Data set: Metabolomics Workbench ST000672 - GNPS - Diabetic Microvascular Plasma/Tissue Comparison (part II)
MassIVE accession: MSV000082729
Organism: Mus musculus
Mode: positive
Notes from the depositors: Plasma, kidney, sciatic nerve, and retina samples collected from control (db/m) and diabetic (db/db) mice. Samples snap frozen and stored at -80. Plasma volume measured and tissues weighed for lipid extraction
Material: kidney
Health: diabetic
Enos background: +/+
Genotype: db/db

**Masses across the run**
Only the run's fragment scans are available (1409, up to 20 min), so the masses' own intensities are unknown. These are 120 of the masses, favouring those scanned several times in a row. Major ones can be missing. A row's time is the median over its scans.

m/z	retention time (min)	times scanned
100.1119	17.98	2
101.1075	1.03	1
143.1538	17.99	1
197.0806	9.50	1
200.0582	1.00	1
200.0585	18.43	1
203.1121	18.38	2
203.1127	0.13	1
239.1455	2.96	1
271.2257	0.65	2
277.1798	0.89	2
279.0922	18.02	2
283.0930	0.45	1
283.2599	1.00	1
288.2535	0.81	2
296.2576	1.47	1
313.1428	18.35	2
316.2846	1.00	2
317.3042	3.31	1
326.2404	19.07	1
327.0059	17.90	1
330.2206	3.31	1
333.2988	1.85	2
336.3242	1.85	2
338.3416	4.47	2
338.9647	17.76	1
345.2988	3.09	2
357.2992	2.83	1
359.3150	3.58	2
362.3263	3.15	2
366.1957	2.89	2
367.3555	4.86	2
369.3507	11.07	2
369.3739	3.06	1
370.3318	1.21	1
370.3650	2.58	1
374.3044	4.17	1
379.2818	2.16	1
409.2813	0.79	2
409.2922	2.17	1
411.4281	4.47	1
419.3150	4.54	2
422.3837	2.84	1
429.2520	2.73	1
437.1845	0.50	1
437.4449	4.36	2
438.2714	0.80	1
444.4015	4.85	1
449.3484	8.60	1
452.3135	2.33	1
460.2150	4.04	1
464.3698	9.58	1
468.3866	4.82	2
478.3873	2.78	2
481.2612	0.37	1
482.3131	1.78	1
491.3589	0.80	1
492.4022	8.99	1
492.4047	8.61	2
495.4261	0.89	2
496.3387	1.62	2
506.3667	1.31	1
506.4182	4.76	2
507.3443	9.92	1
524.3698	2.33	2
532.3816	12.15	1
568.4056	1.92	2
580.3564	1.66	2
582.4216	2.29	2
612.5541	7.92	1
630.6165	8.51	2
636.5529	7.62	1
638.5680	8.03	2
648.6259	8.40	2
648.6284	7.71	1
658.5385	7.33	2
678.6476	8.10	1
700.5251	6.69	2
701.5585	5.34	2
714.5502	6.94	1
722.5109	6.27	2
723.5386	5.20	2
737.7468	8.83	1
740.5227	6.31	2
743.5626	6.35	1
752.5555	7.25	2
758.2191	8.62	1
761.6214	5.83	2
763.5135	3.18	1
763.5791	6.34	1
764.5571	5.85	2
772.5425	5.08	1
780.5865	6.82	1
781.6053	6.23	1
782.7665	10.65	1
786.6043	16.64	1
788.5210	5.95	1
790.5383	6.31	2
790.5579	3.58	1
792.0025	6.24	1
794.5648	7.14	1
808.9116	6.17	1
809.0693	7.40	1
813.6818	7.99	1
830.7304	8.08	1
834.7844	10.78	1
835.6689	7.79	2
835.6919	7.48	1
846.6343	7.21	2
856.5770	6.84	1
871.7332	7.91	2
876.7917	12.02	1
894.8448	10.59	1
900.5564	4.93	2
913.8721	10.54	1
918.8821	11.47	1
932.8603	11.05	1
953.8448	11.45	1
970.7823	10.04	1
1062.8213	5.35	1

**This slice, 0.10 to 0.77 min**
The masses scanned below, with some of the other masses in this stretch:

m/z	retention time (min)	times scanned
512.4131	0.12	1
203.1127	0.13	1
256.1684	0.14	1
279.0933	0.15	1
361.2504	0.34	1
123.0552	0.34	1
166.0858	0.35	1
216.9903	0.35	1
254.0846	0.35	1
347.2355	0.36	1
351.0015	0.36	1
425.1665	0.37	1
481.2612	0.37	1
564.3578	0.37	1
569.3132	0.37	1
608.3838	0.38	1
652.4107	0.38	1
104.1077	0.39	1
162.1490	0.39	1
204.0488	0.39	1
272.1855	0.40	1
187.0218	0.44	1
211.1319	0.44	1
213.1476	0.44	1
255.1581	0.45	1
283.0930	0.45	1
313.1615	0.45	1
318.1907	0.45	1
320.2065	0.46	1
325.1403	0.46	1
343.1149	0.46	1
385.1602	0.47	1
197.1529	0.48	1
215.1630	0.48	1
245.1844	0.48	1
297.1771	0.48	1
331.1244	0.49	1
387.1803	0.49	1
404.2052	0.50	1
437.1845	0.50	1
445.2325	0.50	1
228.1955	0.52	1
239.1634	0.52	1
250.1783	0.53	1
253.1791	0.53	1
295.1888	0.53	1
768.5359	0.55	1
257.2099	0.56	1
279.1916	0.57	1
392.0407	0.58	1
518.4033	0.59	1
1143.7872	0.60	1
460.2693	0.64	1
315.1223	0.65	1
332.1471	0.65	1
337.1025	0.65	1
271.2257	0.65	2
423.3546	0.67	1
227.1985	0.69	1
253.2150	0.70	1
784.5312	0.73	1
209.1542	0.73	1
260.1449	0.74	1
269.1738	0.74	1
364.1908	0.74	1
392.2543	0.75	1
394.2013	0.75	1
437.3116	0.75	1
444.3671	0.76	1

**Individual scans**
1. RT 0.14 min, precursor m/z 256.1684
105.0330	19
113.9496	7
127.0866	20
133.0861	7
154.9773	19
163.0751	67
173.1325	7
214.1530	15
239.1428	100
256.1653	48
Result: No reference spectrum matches. Formula: undetermined. Neutral losses: NH3 to 239.1428. Low-mass fragments fit 173.1325 C13H17+.

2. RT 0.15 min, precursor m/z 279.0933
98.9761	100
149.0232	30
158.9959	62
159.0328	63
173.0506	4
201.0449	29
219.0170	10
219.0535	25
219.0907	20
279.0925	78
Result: The ion is C18H16OP+. Some main peaks are unassigned, so the spectrum may be mixed.

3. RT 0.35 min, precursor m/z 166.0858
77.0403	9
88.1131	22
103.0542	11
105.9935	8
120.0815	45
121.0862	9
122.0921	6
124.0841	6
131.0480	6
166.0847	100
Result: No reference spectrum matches. Formula: undetermined. Neutral losses: CH2O2 to 120.0815. Low-mass fragments fit 120.0815 C8H10N+, 103.0542 C8H7+, 88.1131 C5H14N+. Possible markers: 120.0815 (phenylalanine immonium).

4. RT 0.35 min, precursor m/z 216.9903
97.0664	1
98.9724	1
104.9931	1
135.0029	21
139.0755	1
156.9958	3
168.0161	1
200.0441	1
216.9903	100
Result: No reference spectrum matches. Formula candidates: C6H5N2O5S+ 0.69. Top candidate: [M+H]+ of C6H4N2O5S.

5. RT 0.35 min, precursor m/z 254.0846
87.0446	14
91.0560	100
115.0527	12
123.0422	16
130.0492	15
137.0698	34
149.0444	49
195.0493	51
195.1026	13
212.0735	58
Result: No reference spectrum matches. Formula: undetermined. Low-mass fragments fit 130.0492 C5H8NO3+, 87.0446 C4H7O2+.

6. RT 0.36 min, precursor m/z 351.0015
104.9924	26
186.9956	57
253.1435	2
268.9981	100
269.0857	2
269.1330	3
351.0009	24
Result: Reads as salt cluster ion (C8H12O8Na5+). Confidence 0.88.

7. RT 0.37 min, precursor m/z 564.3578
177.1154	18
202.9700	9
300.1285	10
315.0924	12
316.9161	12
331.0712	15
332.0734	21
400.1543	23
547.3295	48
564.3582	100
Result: The ion is C24H54NO13+. This scan alone may not settle the call.

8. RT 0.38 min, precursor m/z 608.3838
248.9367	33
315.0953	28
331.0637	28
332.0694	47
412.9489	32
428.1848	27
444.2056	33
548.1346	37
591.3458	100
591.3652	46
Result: The ion is C26H58NO14+. This scan alone may not settle the call.

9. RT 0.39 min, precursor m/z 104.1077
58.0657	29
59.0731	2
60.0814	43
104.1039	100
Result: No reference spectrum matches. Formula: undetermined. Neutral losses: C2H6O to 58.0657. Low-mass fragments fit 60.0814 C3H10N+, 58.0657 C3H8N+.

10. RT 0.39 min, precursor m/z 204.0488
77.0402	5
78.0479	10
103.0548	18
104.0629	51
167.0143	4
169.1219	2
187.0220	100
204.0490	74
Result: [M+H]+ of 4-(2-Aminoethyl)benzenesulfonyl fluoride (C8H10FNO2S); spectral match. NCCc1ccc(S(=O)(=O)F)cc1.
Annotated peaks: 77.0402 = C3H6FO+; 187.0220 = C8H8FO2S+; 204.0490 = C8H11FNO2S+ (precursor)

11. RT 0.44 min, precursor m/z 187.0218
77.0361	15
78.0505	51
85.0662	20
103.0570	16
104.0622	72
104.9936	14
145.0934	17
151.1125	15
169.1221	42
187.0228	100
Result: Elutes with scan 10, and the two masses fit one molecule, C8H10FNO2S, as [M+H]+ there and [M+H-NH3]+ here. Without that clue: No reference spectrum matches. Formula: undetermined.

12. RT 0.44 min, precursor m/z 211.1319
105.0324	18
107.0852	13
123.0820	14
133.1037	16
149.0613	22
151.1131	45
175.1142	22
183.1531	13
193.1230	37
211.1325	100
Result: The ion is C12H19O3+. This scan alone may not settle the call.

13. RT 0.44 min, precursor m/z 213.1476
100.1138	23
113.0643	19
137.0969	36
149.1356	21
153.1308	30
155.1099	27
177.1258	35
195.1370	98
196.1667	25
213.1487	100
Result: The ion is C12H21O3+.

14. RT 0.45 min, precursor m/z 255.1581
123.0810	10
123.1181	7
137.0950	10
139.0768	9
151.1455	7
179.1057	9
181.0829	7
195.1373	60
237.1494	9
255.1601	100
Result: Ion C14H23O4+, likely [M+H]+ of C14H22O4; structure open. Confidence 0.86.
Annotated peaks: 123.0810 = C8H11O+; 137.0950 = C9H13O+; 179.1057 = C11H15O2+; 195.1373 = C12H19O2+; 237.1494 = C14H21O3+; 255.1601 = C14H23O4+ (precursor)

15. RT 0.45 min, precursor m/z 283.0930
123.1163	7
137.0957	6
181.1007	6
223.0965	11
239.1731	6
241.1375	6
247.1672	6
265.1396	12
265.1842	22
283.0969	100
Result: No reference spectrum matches. Formula: undetermined. Low-mass fragments fit 123.1163 C9H15+.

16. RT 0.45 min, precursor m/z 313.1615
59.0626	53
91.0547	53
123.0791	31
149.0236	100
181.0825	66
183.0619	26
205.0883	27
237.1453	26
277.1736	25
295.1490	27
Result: Best ion formula, uncertain: C14H26NaO6+.

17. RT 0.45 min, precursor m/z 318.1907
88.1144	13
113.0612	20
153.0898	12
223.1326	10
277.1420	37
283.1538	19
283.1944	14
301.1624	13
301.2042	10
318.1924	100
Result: Best ion formula, uncertain: C15H28NO6+. This spectrum alone may not be enough to confirm it.

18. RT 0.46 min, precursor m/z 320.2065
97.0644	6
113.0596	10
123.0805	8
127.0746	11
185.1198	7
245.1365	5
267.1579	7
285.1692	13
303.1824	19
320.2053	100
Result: Best ion formula, uncertain: C15H30NO6+. This ion alone may not settle the call. Confidence 0.57.
Annotated peaks: 97.0644 = C6H9O+; 113.0596 = C6H9O2+; 123.0805 = C8H11O+; 127.0746 = C7H11O2+; 185.1198 = C13H15N+•; 267.1579 = C15H23O4+; 285.1692 = C15H25O5+; 320.2053 = C15H30NO6+ (precursor)

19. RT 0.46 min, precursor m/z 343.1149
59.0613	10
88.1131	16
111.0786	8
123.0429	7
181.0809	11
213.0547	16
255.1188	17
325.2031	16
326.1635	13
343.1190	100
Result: Best ion formula, uncertain: C17H20NaO6+. This scan alone may not settle the call.

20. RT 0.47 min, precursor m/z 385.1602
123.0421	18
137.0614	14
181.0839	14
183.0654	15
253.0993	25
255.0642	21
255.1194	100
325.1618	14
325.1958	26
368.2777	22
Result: Best ion formula, uncertain: C20H26NaO6+. Confidence 0.66.
Annotated peaks: 123.0421 = C5H8NaO2+; 181.0839 = C8H14NaO3+; 183.0654 = C9H11O4+; 255.0642 = C13H12NaO4+; 255.1194 = C11H20NaO5+

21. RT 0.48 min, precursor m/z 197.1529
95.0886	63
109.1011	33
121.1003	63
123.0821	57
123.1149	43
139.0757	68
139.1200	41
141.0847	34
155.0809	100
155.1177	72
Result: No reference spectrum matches. Formula: undetermined. Low-mass fragments fit 109.1011 C8H13+.

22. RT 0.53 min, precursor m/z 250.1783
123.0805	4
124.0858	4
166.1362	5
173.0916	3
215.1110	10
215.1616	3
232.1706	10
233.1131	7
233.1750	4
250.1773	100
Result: Best ion formula, uncertain: C13H25NNaO2+. This ion alone may not settle the call.

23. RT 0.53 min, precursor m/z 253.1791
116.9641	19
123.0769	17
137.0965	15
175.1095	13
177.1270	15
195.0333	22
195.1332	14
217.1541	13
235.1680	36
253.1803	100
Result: The ion is C15H25O3+.

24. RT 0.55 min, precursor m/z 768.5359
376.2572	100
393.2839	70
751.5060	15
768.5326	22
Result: Tentatively CC(C)(C)C(=O)Nc1cc(NC(=O)C(C)(C)C)cc(NC(=O)C(C)(C)C)c1 (C21H33N3O3, [2M+NH4]+). This ion alone may not settle the call. Confidence 0.50.

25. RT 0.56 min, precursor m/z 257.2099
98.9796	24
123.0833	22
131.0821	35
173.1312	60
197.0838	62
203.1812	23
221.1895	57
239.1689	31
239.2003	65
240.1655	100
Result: Best ion formula, uncertain: C15H29O3+.

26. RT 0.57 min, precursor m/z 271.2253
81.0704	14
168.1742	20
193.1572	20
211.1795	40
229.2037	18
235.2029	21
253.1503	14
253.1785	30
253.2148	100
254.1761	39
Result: Best ion formula, uncertain: C16H31O3+.

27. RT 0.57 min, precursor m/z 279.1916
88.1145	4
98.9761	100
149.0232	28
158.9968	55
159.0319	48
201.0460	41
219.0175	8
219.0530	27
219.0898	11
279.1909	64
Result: Best ion formula, uncertain: C15H28NaO3+. This ion alone may not settle the call. Some main peaks are unassigned, so the spectrum may be mixed.

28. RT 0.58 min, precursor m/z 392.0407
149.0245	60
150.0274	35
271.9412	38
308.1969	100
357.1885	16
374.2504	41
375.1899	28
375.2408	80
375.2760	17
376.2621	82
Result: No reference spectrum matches. Formula: undetermined.

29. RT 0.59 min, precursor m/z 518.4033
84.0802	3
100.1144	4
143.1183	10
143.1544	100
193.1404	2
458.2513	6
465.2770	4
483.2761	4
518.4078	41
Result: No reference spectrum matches. Formula: undetermined. Low-mass fragments fit 143.1544 C8H19N2+, 143.1183 C7H15N2O+.

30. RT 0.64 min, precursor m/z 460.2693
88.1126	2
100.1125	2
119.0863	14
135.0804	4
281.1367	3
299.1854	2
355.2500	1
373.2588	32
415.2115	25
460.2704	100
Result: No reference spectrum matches. Formula candidates: C26H38NO6+ 0.37. Neutral losses: C2H7N to 415.2115. Low-mass fragments fit 119.0863 C9H11+, 100.1125 C6H14N+, 88.1126 C5H14N+.

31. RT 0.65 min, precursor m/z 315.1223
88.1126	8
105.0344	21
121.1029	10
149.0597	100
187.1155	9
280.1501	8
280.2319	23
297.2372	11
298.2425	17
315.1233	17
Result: Ion C18H19O5+, likely [M+H]+ of C18H18O5; structure open. This scan alone may not settle the call. Confidence 0.75.
Annotated peaks: 105.0344 = C7H5O+; 149.0597 = C9H9O2+; 315.1233 = C18H19O5+ (precursor)
Ranked candidates for C18H18O5 [M+H]+: Diethylene glycol dibenzoate, O=C(OCCOCCOC(=O)c1ccccc1)c1ccccc1 34%; not listed 66%

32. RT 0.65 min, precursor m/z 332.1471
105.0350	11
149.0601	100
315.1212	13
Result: Comes out with scan 31, and the two masses fit one molecule, C18H18O5, as [M+H]+ there and [M+NH4]+ here. Likely Diethylene glycol dibenzoate, O=C(OCCOCCOC(=O)c1ccccc1)c1ccccc1 (C18H18O5, [M+NH4]+). Confidence 0.87.
Annotated peaks: 149.0601 = C9H9O2+; 315.1212 = C18H19O5+
Ranked candidates for C18H18O5 [M+NH4]+: Diethylene glycol dibenzoate, O=C(OCCOCCOC(=O)c1ccccc1)c1ccccc1 87%; not listed 13%

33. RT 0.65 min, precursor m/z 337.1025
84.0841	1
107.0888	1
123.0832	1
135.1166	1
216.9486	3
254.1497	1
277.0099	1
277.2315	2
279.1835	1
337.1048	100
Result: Appears at about the same time as scan 32, and together they fit one molecule, C18H18O5, as [M+NH4]+ there and [M+Na]+ here. So this ion is probably C18H18NaO5+.

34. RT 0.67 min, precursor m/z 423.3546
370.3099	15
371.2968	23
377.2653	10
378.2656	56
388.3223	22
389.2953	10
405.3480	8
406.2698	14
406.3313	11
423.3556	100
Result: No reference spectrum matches. Formula: undetermined. Neutral losses: NH3 to 406.3313.

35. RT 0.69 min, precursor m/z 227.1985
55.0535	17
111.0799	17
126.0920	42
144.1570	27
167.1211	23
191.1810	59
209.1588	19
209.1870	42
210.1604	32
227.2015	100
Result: Best ion formula, uncertain: C14H27O2+.

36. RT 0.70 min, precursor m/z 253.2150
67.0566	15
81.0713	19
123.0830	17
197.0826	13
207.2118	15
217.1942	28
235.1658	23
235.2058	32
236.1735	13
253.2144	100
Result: The ion is C16H29O2+.

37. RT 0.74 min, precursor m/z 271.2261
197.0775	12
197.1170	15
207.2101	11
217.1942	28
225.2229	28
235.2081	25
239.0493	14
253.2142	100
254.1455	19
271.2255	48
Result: The ion is C16H31O3+. This scan alone may not settle the call.

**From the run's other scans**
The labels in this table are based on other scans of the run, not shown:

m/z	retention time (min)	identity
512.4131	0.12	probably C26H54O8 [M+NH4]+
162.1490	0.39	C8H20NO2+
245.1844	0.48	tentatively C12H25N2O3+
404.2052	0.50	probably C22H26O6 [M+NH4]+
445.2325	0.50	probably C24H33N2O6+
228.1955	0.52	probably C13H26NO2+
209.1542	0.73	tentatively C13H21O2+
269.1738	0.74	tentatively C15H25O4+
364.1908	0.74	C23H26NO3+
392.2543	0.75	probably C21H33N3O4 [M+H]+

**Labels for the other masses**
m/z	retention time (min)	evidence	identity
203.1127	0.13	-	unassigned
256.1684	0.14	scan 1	unassigned
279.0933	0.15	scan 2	probably C18H16OP+ (the spectrum may be mixed)
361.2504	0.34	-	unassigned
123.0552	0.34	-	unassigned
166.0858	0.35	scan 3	unassigned
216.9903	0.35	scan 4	unassigned
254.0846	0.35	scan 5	unassigned
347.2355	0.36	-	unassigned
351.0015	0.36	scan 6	probably a salt cluster ion
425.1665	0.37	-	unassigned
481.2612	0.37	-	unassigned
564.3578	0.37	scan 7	probably C24H54NO13+
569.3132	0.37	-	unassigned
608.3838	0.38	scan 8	probably C26H58NO14+
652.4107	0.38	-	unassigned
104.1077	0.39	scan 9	unassigned
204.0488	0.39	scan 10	putatively 4-(2-Aminoethyl)benzenesulfonyl fluoride, C8H10FNO2S [M+H]+, usually a lab contaminant
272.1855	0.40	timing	probably [M+NH4]+ of the molecule that gives 255.1581 (C14H22O4)
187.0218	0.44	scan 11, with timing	probably [M+H-NH3]+ of the molecule that gives 204.0488 (putatively 4-(2-Aminoethyl)benzenesulfonyl fluoride), usually a lab contaminant
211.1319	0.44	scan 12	probably C12H19O3+
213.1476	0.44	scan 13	probably C12H21O3+
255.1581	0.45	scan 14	probably C14H22O4 [M+H]+
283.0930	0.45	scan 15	unassigned
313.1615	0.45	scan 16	tentatively C14H26NaO6+
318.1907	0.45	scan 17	tentatively C15H28NO6+
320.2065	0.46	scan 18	tentatively C15H30NO6+
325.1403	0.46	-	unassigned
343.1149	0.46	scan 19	tentatively C17H20NaO6+
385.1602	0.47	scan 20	tentatively C20H26NaO6+
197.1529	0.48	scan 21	unassigned
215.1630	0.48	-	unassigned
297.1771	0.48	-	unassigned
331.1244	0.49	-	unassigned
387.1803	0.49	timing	probably [M+H]+ of the molecule that gives 404.2052 (C22H26O6)
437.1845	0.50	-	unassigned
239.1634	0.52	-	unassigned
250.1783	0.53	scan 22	tentatively C13H25NNaO2+
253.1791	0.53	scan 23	probably C15H25O3+
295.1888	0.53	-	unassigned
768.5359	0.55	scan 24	tentatively CC(C)(C)C(=O)Nc1cc(NC(=O)C(C)(C)C)cc(NC(=O)C(C)(C)C)c1, C21H33N3O3 [2M+NH4]+, usually a lab contaminant
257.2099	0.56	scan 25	tentatively C15H29O3+
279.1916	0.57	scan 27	tentatively C15H28NaO3+ (the spectrum may be mixed)
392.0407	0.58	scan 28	unassigned
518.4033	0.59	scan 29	unassigned
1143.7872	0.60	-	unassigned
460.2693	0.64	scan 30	unassigned
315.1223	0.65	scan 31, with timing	probably [M+H]+ of the molecule that gives 332.1471 (likely Diethylene glycol dibenzoate), usually a lab contaminant
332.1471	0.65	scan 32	likely Diethylene glycol dibenzoate, C18H18O5 [M+NH4]+, usually a lab contaminant
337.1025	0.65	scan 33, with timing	probably [M+Na]+ of the molecule that gives 332.1471 (likely Diethylene glycol dibenzoate), usually a lab contaminant
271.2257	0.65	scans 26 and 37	tentatively C16H31O3+
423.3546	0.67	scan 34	unassigned
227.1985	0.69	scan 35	tentatively C14H27O2+
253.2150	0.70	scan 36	probably C16H29O2+
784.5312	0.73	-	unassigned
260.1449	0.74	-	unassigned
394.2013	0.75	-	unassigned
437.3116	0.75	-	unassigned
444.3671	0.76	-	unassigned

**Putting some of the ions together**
- At 0.39 min, 2 masses probably come from one molecule, putatively 4-(2-Aminoethyl)benzenesulfonyl fluoride (C8H10FNO2S), usually a lab contaminant: 204.0488 [M+H]+ and 187.0218 [M+H-NH3]+.
- At 0.45 min, 2 masses probably come from one molecule, C14H22O4: 255.1581 [M+H]+ and 272.1855 [M+NH4]+.
- At 0.50 min, 2 masses probably come from one molecule, C22H26O6: 404.2052 [M+NH4]+ and 387.1803 [M+H]+.
- At 0.65 min, 3 masses probably come from one molecule, likely Diethylene glycol dibenzoate (C18H18O5), usually a lab contaminant: 332.1471 [M+NH4]+, 315.1223 [M+H]+ and 337.1025 [M+Na]+.